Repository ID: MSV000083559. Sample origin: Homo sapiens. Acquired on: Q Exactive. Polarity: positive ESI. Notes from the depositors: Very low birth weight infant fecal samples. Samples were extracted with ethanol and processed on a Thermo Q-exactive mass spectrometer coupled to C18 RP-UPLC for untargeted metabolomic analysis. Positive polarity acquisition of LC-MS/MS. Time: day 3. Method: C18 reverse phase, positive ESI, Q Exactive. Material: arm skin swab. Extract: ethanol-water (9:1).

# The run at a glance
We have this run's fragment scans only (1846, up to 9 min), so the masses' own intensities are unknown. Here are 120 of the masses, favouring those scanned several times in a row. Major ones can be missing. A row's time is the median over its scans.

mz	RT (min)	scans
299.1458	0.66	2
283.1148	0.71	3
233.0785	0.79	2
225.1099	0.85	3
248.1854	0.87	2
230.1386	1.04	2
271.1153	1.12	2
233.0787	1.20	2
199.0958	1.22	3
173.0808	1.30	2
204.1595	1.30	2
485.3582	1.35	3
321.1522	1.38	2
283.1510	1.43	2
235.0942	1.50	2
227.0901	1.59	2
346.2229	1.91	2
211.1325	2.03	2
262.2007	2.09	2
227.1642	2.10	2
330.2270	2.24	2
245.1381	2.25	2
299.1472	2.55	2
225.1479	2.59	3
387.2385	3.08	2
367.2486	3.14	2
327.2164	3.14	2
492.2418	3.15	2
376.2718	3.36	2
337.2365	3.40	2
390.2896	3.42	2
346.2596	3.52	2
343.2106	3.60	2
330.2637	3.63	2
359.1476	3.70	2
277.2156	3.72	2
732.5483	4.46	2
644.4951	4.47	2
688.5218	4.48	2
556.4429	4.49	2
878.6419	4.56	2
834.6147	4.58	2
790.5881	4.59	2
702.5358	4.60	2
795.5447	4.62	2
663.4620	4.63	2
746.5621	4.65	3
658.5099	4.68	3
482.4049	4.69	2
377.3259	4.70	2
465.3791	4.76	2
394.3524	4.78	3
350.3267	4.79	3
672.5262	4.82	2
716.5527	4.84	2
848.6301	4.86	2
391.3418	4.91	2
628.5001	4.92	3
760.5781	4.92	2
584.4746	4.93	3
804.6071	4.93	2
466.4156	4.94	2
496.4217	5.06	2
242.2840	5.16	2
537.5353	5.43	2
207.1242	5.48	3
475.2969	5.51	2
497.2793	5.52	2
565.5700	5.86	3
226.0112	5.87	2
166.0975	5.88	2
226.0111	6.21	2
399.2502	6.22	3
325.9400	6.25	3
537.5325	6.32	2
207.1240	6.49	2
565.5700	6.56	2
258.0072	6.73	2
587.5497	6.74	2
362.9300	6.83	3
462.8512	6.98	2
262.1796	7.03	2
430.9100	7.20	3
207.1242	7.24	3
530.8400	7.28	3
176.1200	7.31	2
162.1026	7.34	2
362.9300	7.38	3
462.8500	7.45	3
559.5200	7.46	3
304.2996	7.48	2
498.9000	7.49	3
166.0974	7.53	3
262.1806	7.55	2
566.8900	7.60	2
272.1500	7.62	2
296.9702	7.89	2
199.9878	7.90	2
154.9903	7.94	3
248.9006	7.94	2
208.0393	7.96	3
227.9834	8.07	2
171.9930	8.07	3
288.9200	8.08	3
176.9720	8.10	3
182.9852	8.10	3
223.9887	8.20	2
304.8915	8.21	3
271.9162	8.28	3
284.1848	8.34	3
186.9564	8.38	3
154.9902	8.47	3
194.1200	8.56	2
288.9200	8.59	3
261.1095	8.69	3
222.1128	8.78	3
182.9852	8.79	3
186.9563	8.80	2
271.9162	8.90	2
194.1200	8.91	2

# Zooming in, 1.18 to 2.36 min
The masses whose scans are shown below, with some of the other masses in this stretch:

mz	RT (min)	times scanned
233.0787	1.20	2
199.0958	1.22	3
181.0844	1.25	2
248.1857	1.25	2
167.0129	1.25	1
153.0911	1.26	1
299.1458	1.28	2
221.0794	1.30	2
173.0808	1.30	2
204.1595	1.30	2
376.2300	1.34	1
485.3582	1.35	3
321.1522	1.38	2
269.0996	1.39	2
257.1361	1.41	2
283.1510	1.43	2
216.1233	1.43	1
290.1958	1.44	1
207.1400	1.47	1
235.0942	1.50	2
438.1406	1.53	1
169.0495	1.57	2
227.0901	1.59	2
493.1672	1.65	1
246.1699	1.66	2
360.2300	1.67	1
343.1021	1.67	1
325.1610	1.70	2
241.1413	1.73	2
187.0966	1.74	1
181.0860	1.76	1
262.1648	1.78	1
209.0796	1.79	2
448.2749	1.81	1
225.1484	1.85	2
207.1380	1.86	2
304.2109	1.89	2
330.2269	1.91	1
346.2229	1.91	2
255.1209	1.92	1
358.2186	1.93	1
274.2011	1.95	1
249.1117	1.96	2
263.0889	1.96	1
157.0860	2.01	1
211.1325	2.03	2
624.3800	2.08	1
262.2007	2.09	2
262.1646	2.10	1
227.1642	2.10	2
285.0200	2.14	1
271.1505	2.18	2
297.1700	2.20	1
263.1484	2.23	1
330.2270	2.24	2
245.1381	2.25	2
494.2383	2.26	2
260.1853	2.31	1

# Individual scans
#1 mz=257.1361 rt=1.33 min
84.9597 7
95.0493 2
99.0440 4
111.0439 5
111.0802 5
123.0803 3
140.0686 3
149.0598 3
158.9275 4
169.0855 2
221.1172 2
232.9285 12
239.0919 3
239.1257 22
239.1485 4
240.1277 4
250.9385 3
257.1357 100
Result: Losses from the precursor: H2O to 239.1257. No confident formula. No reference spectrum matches.

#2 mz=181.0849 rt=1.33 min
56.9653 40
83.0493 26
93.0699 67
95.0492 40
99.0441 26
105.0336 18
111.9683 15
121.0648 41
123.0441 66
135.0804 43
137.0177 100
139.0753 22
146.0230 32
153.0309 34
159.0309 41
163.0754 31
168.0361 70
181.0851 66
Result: Losses from the precursor: H2O to 163.0754, C2H2O to 139.0753, CH2O2 to 135.0804, C2H4O2 to 121.0648. The ion is C10H13O3+.

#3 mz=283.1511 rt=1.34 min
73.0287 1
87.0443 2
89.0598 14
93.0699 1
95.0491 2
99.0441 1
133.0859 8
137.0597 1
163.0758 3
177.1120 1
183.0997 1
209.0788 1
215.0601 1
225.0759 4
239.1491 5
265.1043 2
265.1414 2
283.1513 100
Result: Losses from the precursor: H2O to 265.1414. Best ion formula, uncertain: C13H24NaO5+. This scan alone may not settle the call.

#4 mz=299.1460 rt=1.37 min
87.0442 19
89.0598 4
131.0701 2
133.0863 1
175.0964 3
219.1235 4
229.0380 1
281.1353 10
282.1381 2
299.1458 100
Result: Losses from the precursor: H2O to 281.1353. Likely formula C13H24O6 ([M+Na]+, ion C13H24NaO6+). This scan alone may not settle the call.

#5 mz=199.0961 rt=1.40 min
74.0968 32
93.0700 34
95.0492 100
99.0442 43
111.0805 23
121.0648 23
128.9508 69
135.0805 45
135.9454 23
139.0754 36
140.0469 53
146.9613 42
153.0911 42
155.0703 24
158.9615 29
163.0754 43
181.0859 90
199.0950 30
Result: Losses from the precursor: H2O to 181.0859, 2 H2O to 163.0754, CH2O2 to 153.0911, CH2O2 + H2O to 135.0805. Likely formula C10H14O4 ([M+H]+, ion C10H15O4+). This scan alone may not settle the call.
Chance of each structure for C10H14O4 [M+H]+: 1-(2-methyl-5-oxooxolan-2-yl)pentane-1,4-dione, CC(=O)CCC(=O)C1(C)CCC(=O)O1 (0.32); 2-(3-carboxy-2-hydroxypropyl)-3-methyl-2-cyclopentenone, CC1=C(CC(O)CC(=O)O)C(=O)CC1 (0.05); Stagonolide d, CC1OC(=O)CCC(O)C=CC2OC12 (0.04); other (0.59)

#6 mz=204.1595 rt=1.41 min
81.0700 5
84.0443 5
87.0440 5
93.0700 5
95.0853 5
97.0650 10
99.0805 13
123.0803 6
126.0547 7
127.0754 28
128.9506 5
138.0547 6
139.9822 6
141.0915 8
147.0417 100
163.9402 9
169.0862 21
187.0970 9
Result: Best ion formula, uncertain: C10H22NO3+. Much of the strong signal is not assigned to this ion.

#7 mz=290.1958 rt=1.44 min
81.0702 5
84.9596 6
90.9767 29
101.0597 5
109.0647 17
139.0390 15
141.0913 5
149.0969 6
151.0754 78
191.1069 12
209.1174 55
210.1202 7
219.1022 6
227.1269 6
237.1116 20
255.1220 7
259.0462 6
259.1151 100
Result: Best ion formula, uncertain: C14H28NO5+. This scan alone may not settle the call.

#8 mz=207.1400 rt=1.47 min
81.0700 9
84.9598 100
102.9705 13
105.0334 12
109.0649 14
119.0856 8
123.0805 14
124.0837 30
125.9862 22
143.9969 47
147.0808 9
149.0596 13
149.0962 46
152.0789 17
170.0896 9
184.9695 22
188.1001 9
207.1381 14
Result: By mass alone: 119.0856 C9H11+, 81.0700 C6H9+. No confident formula. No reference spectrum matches.

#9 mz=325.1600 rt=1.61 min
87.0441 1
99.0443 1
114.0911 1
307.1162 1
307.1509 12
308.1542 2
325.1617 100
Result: Losses from the precursor: H2O to 307.1509. Likely formula C15H26O6 ([M+Na]+, ion C15H26NaO6+).

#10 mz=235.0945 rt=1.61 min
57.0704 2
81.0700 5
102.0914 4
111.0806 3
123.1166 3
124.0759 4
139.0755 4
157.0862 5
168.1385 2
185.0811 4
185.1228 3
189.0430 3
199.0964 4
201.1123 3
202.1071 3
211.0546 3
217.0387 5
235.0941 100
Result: By mass alone: 157.0862 C8H13O3+, 123.1166 C9H15+, 81.0700 C6H9+, 57.0704 C4H9+. No confident formula. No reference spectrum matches.

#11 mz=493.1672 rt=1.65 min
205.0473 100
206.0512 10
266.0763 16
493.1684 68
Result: Likely formula C22H30O11 ([M+Na]+, ion C22H30NaO11+).
Chance of each structure for C22H30O11 [M+Na]+: COc1cc(C(O)C(CO)Oc2c(OC)cc(C(O)C(O)CO)cc2OC)cc(OC)c1O (in silico) (0.18); other (0.82)

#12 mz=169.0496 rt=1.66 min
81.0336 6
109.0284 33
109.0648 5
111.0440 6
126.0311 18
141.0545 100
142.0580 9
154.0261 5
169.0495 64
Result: Losses from the precursor: CO to 141.0545, C2H4O2 to 109.0284. Likely formula C8H8O4 ([M+H]+, ion C8H9O4+).

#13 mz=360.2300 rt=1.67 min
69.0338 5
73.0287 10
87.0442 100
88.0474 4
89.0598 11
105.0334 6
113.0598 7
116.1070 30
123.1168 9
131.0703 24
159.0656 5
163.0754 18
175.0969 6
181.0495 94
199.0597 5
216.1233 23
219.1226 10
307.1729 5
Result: Best ion formula, uncertain: C19H35ClNO3+. The call may need more than this one scan.

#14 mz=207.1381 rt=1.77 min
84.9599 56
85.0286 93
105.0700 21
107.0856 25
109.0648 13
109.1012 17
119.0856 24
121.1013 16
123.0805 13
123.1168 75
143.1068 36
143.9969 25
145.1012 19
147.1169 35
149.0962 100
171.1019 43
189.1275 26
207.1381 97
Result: Losses from the precursor: H2O to 189.1275, C2H4O2 to 147.1169. Likely formula C13H18O2 ([M+H]+, ion C13H19O2+).

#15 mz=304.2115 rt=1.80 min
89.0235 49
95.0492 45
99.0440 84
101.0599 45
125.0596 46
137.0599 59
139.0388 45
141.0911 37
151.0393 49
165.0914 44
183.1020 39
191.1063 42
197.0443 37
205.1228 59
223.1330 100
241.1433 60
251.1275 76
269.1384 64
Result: Best ion formula, uncertain: C15H30NO5+. Another ion of the same compound would help confirm this.

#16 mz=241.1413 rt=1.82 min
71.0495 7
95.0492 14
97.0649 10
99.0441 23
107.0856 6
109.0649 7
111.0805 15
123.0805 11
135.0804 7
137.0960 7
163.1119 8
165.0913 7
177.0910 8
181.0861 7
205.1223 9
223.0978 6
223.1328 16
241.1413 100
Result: Likely formula C11H22O4 ([M+Na]+, ion C11H22NaO4+). Another ion of the same compound would help confirm this.

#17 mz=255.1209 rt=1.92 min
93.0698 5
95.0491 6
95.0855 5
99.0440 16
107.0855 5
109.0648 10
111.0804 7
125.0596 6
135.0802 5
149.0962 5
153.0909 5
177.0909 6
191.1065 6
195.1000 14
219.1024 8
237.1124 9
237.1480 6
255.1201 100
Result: Losses from the precursor: C2H4O2 to 195.1000. By mass alone: 107.0855 C8H11+, 95.0855 C7H11+, 93.0698 C7H9+. No confident formula. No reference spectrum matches.

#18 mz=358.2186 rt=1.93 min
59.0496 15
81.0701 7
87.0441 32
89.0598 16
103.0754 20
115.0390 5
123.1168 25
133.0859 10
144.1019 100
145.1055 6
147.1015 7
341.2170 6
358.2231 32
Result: By mass alone: 123.1168 C9H15+, 89.0598 C4H9O2+, 87.0441 C4H7O2+, 81.0701 C6H9+, 59.0496 C3H7O+. Possible markers: 89.0598 (polyethylene glycol unit). No confident formula. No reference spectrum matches.

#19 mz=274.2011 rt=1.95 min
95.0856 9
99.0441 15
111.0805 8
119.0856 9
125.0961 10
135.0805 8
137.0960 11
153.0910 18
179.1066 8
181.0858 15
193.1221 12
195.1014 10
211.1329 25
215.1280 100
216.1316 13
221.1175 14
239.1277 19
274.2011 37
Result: Losses from the precursor: C3H9N to 215.1280. Likely formula C14H28NO4 ([M]+, ion C14H28NO4+).
Chance of each structure for C14H28NO4 [M]+: 2-(8-carboxyoctanoyloxy)ethyl-trimethylazanium, C[N+](C)(C)CCOC(=O)CCCCCCCC(=O)O (in silico) (0.11); other (0.89)

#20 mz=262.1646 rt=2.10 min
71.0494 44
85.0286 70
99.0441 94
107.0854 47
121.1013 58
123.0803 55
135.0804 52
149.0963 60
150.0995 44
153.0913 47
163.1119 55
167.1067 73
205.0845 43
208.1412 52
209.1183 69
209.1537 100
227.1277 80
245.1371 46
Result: Losses from the precursor: NH3 to 245.1371, H2O + NH3 to 227.1277. Likely formula C12H20O5 ([M+NH4]+, ion C12H24NO5+).

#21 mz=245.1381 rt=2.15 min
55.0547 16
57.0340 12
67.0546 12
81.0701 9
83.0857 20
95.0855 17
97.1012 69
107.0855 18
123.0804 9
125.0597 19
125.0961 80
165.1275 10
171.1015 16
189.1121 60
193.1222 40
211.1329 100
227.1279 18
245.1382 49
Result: Losses from the precursor: H2O to 227.1279, C6H10O5 to 83.0857. The ion is C12H21O5+.

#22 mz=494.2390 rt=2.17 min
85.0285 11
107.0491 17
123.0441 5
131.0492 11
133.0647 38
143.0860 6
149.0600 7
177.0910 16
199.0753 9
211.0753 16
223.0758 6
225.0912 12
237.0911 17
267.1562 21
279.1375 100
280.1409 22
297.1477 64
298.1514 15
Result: Likely formula C25H32O9 ([M+NH4]+, ion C25H36NO9+).

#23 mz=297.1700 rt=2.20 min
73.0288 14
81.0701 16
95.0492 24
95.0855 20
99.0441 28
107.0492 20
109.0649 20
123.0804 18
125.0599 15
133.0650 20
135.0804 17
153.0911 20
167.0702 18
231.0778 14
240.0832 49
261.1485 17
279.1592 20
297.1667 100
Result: Losses from the precursor: H2O to 279.1592, 2 H2O to 261.1485. By mass alone: 95.0855 C7H11+, 81.0701 C6H9+, 73.0288 C3H5O2+. No confident formula. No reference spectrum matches.

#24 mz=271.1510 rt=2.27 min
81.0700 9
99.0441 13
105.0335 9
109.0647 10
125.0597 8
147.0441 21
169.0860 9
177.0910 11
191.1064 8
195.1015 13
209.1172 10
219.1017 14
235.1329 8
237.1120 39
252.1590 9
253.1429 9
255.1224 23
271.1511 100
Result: Likely formula C12H24O5 ([M+Na]+, ion C12H24NaO5+).

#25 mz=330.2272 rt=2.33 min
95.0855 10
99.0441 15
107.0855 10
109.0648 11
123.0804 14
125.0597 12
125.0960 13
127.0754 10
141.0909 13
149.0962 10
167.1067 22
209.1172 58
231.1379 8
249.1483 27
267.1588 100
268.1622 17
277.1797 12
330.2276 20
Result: Likely formula C17H28O5 ([M+NH4]+, ion C17H32NO5+).
Chance of each structure for C17H28O5 [M+NH4]+: Arteether, CCOC1OC2OC3(C)CCC4C(C)CCC(C1C)C24OO3 (0.23); other (0.77)

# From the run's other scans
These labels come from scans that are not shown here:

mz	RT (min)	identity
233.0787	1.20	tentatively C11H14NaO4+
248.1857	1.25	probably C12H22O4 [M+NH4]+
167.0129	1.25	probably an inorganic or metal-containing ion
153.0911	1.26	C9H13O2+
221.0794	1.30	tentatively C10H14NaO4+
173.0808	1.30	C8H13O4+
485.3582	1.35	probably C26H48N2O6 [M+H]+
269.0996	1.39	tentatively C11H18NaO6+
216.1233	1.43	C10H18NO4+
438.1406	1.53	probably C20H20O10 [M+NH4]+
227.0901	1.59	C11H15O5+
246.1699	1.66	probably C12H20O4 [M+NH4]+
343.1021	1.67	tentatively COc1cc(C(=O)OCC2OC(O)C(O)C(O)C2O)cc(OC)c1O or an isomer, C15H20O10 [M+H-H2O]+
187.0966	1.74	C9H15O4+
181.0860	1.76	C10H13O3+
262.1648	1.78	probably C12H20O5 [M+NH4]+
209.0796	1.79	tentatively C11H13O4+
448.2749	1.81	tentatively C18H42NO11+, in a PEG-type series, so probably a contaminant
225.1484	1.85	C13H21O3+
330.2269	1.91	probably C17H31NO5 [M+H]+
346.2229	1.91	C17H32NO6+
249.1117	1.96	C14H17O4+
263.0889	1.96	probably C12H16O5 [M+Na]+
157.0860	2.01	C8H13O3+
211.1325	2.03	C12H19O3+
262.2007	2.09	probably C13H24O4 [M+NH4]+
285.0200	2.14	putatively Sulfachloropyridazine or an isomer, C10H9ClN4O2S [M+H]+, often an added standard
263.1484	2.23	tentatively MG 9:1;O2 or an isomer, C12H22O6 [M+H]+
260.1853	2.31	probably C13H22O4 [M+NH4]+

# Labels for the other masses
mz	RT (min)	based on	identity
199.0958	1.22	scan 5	probably C10H14O4 [M+H]+
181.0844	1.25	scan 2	C10H13O3+
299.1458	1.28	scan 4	probably C13H24O6 [M+Na]+
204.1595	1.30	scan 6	tentatively C10H22NO3+ (the spectrum may be mixed)
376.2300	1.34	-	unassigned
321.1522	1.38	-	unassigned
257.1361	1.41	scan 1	unassigned
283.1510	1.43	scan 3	tentatively C13H24NaO5+
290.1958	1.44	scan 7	tentatively C14H28NO5+
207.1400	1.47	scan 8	unassigned
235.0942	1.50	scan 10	unassigned
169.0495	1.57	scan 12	probably C8H8O4 [M+H]+
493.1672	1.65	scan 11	probably C22H30O11 [M+Na]+
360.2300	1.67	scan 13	tentatively C19H35ClNO3+
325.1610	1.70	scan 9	probably C15H26O6 [M+Na]+
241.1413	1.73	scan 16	probably C11H22O4 [M+Na]+
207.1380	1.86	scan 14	probably C13H18O2 [M+H]+
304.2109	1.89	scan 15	tentatively C15H30NO5+
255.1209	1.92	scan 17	unassigned
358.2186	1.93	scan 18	unassigned
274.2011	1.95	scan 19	probably C14H28NO4 [M]+
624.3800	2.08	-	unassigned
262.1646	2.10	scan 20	probably C12H20O5 [M+NH4]+
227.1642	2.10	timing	probably [M+H-H2O]+ of the molecule that gives 262.2007 (C13H24O4)
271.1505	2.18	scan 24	probably C12H24O5 [M+Na]+
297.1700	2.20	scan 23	unassigned
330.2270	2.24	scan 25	probably C17H28O5 [M+NH4]+
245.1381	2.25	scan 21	C12H21O5+
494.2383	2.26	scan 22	probably C25H32O9 [M+NH4]+

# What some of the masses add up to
- At 2.09 min, 2 masses probably come from one molecule, C13H24O4: 262.2007 [M+NH4]+ and 227.1642 [M+H-H2O]+.